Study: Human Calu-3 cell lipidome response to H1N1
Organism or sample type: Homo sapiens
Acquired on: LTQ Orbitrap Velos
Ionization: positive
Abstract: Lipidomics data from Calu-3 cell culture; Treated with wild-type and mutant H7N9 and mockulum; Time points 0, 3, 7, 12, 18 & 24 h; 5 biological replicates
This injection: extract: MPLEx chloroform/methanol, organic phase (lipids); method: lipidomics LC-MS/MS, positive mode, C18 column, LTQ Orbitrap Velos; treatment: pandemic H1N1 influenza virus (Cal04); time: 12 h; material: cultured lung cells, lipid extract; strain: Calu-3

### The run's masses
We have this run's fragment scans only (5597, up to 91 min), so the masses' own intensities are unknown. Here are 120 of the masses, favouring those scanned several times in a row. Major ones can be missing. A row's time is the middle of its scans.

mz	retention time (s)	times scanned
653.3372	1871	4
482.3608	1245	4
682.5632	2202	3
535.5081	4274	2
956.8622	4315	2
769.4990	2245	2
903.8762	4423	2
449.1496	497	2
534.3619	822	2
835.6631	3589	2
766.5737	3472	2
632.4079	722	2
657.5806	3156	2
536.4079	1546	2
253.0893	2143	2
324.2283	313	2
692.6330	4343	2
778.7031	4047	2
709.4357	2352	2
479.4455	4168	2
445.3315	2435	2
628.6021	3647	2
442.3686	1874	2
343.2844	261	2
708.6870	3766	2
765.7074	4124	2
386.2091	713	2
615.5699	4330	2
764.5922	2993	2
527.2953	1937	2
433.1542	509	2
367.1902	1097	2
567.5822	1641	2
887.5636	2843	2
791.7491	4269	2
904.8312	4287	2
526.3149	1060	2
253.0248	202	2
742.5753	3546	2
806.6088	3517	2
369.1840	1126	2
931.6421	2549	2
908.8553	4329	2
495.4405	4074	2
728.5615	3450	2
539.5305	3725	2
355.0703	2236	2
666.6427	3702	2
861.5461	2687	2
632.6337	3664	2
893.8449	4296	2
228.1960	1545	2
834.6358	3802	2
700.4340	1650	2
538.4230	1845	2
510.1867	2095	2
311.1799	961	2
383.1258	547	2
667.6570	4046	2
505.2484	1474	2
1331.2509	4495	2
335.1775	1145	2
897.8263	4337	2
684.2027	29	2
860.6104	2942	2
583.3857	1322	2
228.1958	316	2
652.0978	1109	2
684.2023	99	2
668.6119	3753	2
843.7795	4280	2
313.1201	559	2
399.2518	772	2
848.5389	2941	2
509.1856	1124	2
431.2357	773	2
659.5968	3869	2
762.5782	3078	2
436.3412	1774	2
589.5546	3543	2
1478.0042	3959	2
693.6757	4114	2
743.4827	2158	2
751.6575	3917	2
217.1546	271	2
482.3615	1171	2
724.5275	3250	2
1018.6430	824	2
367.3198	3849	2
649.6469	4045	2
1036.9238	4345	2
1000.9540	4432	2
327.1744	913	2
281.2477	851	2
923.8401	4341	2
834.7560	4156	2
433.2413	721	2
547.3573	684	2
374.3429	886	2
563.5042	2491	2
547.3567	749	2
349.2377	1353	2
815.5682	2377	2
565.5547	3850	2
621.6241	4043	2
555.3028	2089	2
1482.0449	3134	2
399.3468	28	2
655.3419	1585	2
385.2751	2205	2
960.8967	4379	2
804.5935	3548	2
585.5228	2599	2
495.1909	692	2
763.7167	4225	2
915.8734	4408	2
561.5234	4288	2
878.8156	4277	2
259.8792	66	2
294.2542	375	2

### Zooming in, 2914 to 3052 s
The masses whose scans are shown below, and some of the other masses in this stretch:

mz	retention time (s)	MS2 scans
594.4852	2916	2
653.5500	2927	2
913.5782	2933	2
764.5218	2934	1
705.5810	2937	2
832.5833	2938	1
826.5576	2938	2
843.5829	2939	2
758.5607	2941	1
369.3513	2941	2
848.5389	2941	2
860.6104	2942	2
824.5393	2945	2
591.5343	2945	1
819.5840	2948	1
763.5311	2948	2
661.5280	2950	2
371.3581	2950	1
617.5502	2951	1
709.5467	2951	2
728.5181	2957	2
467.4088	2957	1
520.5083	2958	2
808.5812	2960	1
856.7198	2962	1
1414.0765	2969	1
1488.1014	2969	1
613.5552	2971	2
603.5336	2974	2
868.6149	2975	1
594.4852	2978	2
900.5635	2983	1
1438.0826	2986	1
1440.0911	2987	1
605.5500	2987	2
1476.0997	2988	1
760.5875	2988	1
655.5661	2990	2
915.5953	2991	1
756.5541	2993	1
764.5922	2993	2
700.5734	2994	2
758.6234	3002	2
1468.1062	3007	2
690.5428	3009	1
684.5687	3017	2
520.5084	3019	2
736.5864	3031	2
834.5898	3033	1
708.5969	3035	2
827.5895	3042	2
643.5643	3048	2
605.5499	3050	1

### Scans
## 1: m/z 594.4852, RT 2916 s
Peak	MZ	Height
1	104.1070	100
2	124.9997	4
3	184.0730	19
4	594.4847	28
Composition C32H69NO6P+; not identified further. Estimated probability 1.00. Likely class: Glycerophospholipids.
Peak assignments:
- 594.4847 precursor
- 184.0730 C5H15NO4P+
- 124.9997 C2H6O4P+
- 104.1070 C5H14NO+

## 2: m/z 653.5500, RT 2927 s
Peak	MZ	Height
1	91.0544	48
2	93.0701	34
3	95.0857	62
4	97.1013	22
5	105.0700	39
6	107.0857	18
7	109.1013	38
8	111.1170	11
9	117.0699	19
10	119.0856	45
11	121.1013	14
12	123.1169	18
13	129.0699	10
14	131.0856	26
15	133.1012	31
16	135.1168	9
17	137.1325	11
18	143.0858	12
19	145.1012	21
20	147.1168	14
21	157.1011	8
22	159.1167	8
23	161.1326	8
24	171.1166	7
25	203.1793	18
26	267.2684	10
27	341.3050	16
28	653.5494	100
Composition C43H73O4+; not identified further. Estimated probability 0.98.
Peak assignments:
- 653.5494 precursor
- 341.3050 C21H41O3+
- 267.2684 C18H35O+
- 203.1793 C15H23+
- 171.1166 C13H15+
- 161.1326 C12H17+
- 159.1167 C12H15+
- 157.1011 C12H13+
- 147.1168 C11H15+
- 145.1012 C11H13+
- 143.0858 C11H11+
- 137.1325 C10H17+
- 135.1168 C10H15+
- 133.1012 C10H13+
- 131.0856 C10H11+
- 129.0699 C10H9+
- 123.1169 C9H15+
- 121.1013 C9H13+
- 119.0856 C9H11+
- 117.0699 C9H9+
- 111.1170 C8H15+
- 109.1013 C8H13+
- 107.0857 C8H11+
- 105.0700 C8H9+
- 97.1013 C7H13+
- 95.0857 C7H11+
- 93.0701 C7H9+
- 91.0544 C7H7+

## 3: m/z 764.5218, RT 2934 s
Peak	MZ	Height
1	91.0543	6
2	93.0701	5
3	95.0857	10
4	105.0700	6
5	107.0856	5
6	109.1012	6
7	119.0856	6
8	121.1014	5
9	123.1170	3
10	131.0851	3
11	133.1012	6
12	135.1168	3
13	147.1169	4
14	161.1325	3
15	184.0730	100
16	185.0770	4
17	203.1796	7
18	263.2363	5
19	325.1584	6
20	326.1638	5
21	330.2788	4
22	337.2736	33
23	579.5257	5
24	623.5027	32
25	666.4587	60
Composition C43H75NO8P+; not identified further. Estimated probability 0.99.
Peak assignments:
- 666.4587 C38H67O7P+•
- 623.5027 C41H67O4+ loss of C2H8NO4P
- 337.2736 C21H37O3+
- 325.1584 C24H21O+
- 263.2363 C18H31O+
- 203.1796 C15H23+
- 184.0730 C5H15NO4P+
- 133.1012 C10H13+
- 121.1014 C9H13+
- 119.0856 C9H11+
- 109.1012 C8H13+
- 107.0856 C8H11+
- 105.0700 C8H9+
- 95.0857 C7H11+
- 93.0701 C7H9+
- 91.0543 C7H7+

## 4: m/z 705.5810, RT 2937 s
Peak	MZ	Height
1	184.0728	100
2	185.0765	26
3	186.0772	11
Best ion formula, uncertain: C39H80N2O6P+. What was isolated is the M+2 isotope of that ion. Estimated probability 0.55.

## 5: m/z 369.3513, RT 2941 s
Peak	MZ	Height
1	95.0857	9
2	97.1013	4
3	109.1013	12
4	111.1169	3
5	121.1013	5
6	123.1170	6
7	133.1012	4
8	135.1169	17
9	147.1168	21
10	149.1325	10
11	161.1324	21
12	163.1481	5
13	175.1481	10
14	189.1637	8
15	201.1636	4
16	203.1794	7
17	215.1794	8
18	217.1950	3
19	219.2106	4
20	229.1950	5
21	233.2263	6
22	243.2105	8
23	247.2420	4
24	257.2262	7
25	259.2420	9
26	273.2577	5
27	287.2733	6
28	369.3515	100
Composition C27H45+; not identified further. Estimated probability 1.00.
Peak assignments:
- 369.3515 precursor
- 287.2733 C21H35+ loss of C6H10
- 273.2577 C20H33+ loss of C7H12
- 259.2420 C19H31+ loss of C8H14
- 257.2262 C19H29+ loss of C8H16
- 247.2420 C18H31+ loss of C9H14
- 243.2105 C18H27+ loss of C9H18
- 233.2263 C17H29+ loss of C10H16
- 229.1950 C17H25+ loss of C10H20
- 219.2106 C16H27+ loss of C11H18
- 217.1950 C16H25+ loss of C11H20
- 215.1794 C16H23+ loss of C11H22
- 203.1794 C15H23+ loss of C12H22
- 201.1636 C15H21+ loss of C12H24
- 189.1637 C14H21+ loss of C13H24
- 175.1481 C13H19+ loss of C14H26
- 163.1481 C12H19+
- 161.1324 C12H17+
- 149.1325 C11H17+
- 147.1168 C11H15+
- 135.1169 C10H15+
- 133.1012 C10H13+
- 123.1170 C9H15+
- 121.1013 C9H13+
- 111.1169 C8H15+
- 109.1013 C8H13+
- 97.1013 C7H13+
- 95.0857 C7H11+

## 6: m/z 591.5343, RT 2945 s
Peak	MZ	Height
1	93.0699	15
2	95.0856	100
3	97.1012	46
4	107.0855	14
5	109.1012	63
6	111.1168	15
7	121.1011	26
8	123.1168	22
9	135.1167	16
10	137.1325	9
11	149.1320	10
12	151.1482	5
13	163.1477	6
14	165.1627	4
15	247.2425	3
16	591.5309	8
C38H71O4+; most likely C38H72O5 as [M+H-H2O]+. No structure assigned. Estimated probability 0.93.
Peak assignments:
- 591.5309 precursor
- 163.1477 C12H19+
- 151.1482 C11H19+
- 149.1320 C11H17+
- 137.1325 C10H17+
- 135.1167 C10H15+
- 123.1168 C9H15+
- 121.1011 C9H13+
- 111.1168 C8H15+
- 109.1012 C8H13+
- 107.0855 C8H11+
- 97.1012 C7H13+
- 95.0856 C7H11+
- 93.0699 C7H9+

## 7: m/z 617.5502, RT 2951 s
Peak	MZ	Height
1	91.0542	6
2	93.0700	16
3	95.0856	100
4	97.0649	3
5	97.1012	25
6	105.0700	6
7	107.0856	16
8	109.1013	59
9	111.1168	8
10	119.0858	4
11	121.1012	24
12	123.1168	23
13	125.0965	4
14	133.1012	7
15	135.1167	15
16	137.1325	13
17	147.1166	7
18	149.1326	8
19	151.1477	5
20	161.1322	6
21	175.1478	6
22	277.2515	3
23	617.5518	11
Composition C40H73O4+; not identified further. Estimated probability 0.94.
Peak assignments:
- 617.5518 precursor
- 175.1478 C13H19+
- 161.1322 C12H17+
- 151.1477 C11H19+
- 149.1326 C11H17+
- 147.1166 C11H15+
- 137.1325 C10H17+
- 135.1167 C10H15+
- 133.1012 C10H13+
- 125.0965 C8H13O+
- 123.1168 C9H15+
- 121.1012 C9H13+
- 111.1168 C8H15+
- 109.1013 C8H13+
- 107.0856 C8H11+
- 105.0700 C8H9+
- 97.1012 C7H13+
- 95.0856 C7H11+
- 93.0700 C7H9+
- 91.0542 C7H7+

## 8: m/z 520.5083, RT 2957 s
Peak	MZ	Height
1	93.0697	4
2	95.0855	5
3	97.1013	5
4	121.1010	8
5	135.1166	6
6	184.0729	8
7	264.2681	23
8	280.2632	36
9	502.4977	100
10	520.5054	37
Composition C34H66NO2+; not identified further. Estimated probability 1.00.
Peak assignments:
- 520.5054 precursor
- 502.4977 C34H64NO+ loss of H2O
- 280.2632 C18H34NO+
- 264.2681 C18H34N+
- 135.1166 C10H15+
- 121.1010 C9H13+
- 97.1013 C7H13+
- 95.0855 C7H11+

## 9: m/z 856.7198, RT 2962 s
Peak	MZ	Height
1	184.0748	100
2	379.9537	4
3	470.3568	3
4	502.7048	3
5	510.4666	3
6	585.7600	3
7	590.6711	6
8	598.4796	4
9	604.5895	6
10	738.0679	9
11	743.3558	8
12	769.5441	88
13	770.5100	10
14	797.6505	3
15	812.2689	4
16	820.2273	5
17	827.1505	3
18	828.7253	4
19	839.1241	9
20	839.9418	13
ether phosphatidylcholine; PC O-42:2; C50H98NO7P; [M+H]+.
Peak assignments:
- 598.4796 C31H69NO7P+
- 184.0748 C12H10NO+

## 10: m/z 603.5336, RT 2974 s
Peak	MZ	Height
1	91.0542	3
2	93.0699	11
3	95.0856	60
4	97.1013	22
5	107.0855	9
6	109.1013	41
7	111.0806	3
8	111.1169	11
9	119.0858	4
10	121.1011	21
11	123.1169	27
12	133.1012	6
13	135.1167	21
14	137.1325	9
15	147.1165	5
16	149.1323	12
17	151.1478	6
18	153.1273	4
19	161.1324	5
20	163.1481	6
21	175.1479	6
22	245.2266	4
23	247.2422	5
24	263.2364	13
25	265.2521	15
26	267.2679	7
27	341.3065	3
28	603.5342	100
C39H71O4+; most likely C39H72O5 as [M+H-H2O]+. No structure assigned. Estimated probability 0.92.
Peak assignments:
- 603.5342 precursor
- 341.3065 C21H41O3+
- 267.2679 C18H35O+
- 265.2521 C18H33O+
- 263.2364 C18H31O+
- 247.2422 C18H31+
- 245.2266 C18H29+
- 175.1479 C13H19+
- 163.1481 C12H19+
- 161.1324 C12H17+
- 153.1273 C10H17O+
- 151.1478 C11H19+
- 149.1323 C11H17+
- 147.1165 C11H15+
- 137.1325 C10H17+
- 135.1167 C10H15+
- 133.1012 C10H13+
- 123.1169 C9H15+
- 121.1011 C9H13+
- 119.0858 C9H11+
- 111.1169 C8H15+
- 111.0806 C7H11O+
- 109.1013 C8H13+
- 107.0855 C8H11+
- 97.1013 C7H13+
- 95.0856 C7H11+
- 93.0699 C7H9+
- 91.0542 C7H7+

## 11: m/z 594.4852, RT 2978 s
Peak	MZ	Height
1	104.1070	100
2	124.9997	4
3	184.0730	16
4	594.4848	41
Composition C32H69NO6P+; not identified further. Estimated probability 1.00.
Peak assignments:
- 594.4848 precursor
- 184.0730 C5H15NO4P+
- 104.1070 C5H14NO+

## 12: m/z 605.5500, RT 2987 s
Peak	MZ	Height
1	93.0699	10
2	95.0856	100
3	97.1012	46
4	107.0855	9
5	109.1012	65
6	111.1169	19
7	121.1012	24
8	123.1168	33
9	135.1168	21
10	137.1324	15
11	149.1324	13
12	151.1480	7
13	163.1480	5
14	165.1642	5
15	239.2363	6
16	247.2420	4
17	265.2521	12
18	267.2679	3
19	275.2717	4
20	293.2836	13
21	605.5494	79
C39H73O4+; most likely C39H74O5 as [M+H-H2O]+. No structure assigned. Estimated probability 0.93.
Peak assignments:
- 605.5494 precursor
- 293.2836 C20H37O+
- 265.2521 C18H33O+
- 239.2363 C16H31O+
- 165.1642 C12H21+
- 163.1480 C12H19+
- 151.1480 C11H19+
- 149.1324 C11H17+
- 137.1324 C10H17+
- 135.1168 C10H15+
- 123.1168 C9H15+
- 121.1012 C9H13+
- 111.1169 C8H15+
- 109.1012 C8H13+
- 107.0855 C8H11+
- 97.1012 C7H13+
- 95.0856 C7H11+
- 93.0699 C7H9+

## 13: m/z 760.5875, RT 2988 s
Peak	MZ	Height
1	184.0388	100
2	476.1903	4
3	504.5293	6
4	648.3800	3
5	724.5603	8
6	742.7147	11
Best ion formula, uncertain: C42H83NO8P+. Estimated probability 0.55.
Peak assignments:
- 724.5603 C42H79NO6P+ loss of 2 H2O
- 184.0388 C11H6NO2+

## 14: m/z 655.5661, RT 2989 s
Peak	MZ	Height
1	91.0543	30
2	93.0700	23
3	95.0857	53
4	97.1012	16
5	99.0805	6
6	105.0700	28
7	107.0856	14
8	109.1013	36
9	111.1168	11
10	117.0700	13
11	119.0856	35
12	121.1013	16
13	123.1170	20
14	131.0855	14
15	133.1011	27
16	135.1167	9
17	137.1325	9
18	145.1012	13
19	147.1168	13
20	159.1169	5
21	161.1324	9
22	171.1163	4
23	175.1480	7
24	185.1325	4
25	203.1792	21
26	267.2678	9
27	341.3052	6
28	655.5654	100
C43H75O4+; most likely C43H76O5 as [M+H-H2O]+. No structure assigned. Estimated probability 0.97.
Peak assignments:
- 655.5654 precursor
- 341.3052 C21H41O3+
- 267.2678 C18H35O+
- 203.1792 C15H23+
- 185.1325 C14H17+
- 175.1480 C13H19+
- 171.1163 C13H15+
- 161.1324 C12H17+
- 159.1169 C12H15+
- 147.1168 C11H15+
- 145.1012 C11H13+
- 137.1325 C10H17+
- 135.1167 C10H15+
- 133.1011 C10H13+
- 131.0855 C10H11+
- 123.1170 C9H15+
- 121.1013 C9H13+
- 119.0856 C9H11+
- 117.0700 C9H9+
- 111.1168 C8H15+
- 109.1013 C8H13+
- 107.0856 C8H11+
- 105.0700 C8H9+
- 99.0805 C6H11O+
- 97.1012 C7H13+
- 95.0857 C7H11+
- 93.0700 C7H9+
- 91.0543 C7H7+

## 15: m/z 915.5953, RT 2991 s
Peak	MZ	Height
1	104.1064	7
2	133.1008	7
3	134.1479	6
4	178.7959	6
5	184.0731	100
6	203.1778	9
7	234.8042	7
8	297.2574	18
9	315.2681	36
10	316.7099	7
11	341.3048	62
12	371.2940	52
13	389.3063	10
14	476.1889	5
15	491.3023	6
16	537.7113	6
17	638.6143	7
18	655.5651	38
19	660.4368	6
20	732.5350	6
By mass alone: 133.1008 C10H13+, 104.1064 C5H14NO+.

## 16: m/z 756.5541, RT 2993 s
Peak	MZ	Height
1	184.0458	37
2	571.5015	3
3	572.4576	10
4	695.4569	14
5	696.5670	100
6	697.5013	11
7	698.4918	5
A weak lead: PC 34:3, C42H78NO8P, [M+H]+. Estimated probability 0.55.
Peak assignments:
- 697.5013 C39H72NO7P+•

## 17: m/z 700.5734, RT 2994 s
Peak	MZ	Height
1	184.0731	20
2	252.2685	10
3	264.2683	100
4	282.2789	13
Lipid: HexCer 18:1;O2/16:0 (C40H77NO8, [M+H]+).
Peak assignments:
- 282.2789 C18H36NO+
- 264.2683 C18H34N+
- 252.2685 C17H34N+

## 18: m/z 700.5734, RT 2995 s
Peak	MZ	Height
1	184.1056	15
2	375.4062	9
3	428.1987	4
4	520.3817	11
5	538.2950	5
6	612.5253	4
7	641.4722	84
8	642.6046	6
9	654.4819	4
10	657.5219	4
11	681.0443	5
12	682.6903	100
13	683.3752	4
Composition C40H78NO8+; not identified further. This scan alone may not settle the call. Much of the strong signal is not assigned to this ion.

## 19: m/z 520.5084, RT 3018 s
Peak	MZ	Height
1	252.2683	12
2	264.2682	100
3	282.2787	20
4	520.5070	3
Fragments are those of a ceramide. Mass fits Cer 18:1;O2/16:0, C34H67NO3, as [M+H-H2O]+.
Peak assignments:
- 520.5070 precursor
- 282.2787 C18H36NO+
- 264.2682 C18H34N+
- 252.2683 C17H34N+

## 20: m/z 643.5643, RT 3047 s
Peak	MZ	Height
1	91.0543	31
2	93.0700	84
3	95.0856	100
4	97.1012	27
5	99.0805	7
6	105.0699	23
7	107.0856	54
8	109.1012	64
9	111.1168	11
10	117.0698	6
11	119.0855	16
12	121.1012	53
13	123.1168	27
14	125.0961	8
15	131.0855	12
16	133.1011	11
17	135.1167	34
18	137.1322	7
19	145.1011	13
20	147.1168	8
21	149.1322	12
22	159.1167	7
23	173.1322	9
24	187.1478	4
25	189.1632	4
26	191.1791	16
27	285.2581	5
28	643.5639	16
Best ion formula, uncertain: C42H75O4+.
Peak assignments:
- 643.5639 precursor
- 285.2581 C21H33+
- 191.1791 C14H23+
- 189.1632 C14H21+
- 173.1322 C13H17+
- 159.1167 C12H15+
- 149.1322 C11H17+
- 147.1168 C11H15+
- 145.1011 C11H13+
- 137.1322 C10H17+
- 135.1167 C10H15+
- 133.1011 C10H13+
- 131.0855 C10H11+
- 125.0961 C8H13O+
- 123.1168 C9H15+
- 121.1012 C9H13+
- 119.0855 C9H11+
- 117.0698 C9H9+
- 111.1168 C8H15+
- 109.1012 C8H13+
- 107.0856 C8H11+
- 105.0699 C8H9+
- 99.0805 C6H11O+
- 97.1012 C7H13+
- 95.0856 C7H11+
- 93.0700 C7H9+
- 91.0543 C7H7+

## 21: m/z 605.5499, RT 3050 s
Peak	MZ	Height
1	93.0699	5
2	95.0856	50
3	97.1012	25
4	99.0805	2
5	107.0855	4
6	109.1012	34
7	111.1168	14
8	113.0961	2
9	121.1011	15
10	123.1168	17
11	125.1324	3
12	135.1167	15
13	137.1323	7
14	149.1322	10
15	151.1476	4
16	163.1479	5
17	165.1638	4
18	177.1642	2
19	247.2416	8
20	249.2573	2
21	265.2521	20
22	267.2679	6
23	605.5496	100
Composition C39H73O4+; not identified further. Estimated probability 1.00.
Peak assignments:
- 605.5496 precursor
- 267.2679 C18H35O+
- 265.2521 C18H33O+
- 249.2573 C18H33+
- 247.2416 C18H31+
- 165.1638 C12H21+
- 163.1479 C12H19+
- 151.1476 C11H19+
- 149.1322 C11H17+
- 137.1323 C10H17+
- 135.1167 C10H15+
- 125.1324 C9H17+
- 123.1168 C9H15+
- 121.1011 C9H13+
- 111.1168 C8H15+
- 109.1012 C8H13+
- 107.0855 C8H11+
- 97.1012 C7H13+
- 95.0856 C7H11+
- 93.0699 C7H9+

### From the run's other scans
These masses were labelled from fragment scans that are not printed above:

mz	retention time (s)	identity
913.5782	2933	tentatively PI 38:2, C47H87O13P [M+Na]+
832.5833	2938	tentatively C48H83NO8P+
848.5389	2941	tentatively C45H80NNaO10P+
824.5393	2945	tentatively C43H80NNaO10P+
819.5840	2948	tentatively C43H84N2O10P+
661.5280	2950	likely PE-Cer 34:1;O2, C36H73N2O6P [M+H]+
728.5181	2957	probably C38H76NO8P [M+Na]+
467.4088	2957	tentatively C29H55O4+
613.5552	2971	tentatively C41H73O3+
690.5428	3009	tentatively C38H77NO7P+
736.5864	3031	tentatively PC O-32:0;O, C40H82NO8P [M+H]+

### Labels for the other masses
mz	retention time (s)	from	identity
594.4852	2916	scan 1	C32H69NO6P+
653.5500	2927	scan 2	C43H73O4+
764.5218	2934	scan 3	C43H75NO8P+
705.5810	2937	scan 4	perhaps an isotope peak of C39H80N2O6P+
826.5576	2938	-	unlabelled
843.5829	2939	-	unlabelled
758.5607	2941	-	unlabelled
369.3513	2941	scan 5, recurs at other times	C27H45+ (perhaps background, or a peak's tail)
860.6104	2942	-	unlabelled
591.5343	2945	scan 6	probably C38H72O5 [M+H-H2O]+
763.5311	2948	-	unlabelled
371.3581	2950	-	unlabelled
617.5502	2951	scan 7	C40H73O4+
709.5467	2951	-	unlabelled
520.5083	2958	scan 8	C34H66NO2+
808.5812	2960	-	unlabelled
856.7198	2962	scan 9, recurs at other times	PC O-42:2, C50H98NO7P [M+H]+ (perhaps background, or a peak's tail)
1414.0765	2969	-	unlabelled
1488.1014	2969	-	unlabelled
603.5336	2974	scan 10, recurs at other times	probably C39H72O5 [M+H-H2O]+ (perhaps background, or a peak's tail)
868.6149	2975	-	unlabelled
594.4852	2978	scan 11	C32H69NO6P+
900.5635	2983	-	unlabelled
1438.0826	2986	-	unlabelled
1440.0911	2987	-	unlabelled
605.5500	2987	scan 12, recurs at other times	probably C39H74O5 [M+H-H2O]+ (perhaps background, or a peak's tail)
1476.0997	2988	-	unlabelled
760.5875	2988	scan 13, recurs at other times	tentatively C42H83NO8P+ (perhaps background, or a peak's tail)
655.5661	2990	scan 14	probably C43H76O5 [M+H-H2O]+
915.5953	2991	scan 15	unlabelled
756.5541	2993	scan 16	tentatively PC 34:3, C42H78NO8P [M+H]+
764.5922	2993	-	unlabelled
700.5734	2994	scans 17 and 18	HexCer 18:1;O2/16:0, C40H77NO8 [M+H]+
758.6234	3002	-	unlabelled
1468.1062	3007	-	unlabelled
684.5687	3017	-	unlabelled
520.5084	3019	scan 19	Cer 18:1;O2/16:0, C34H67NO3 [M+H-H2O]+
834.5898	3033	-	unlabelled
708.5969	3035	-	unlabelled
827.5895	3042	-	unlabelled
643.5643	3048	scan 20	tentatively C42H75O4+
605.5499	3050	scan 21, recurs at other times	C39H73O4+ (perhaps background, or a peak's tail)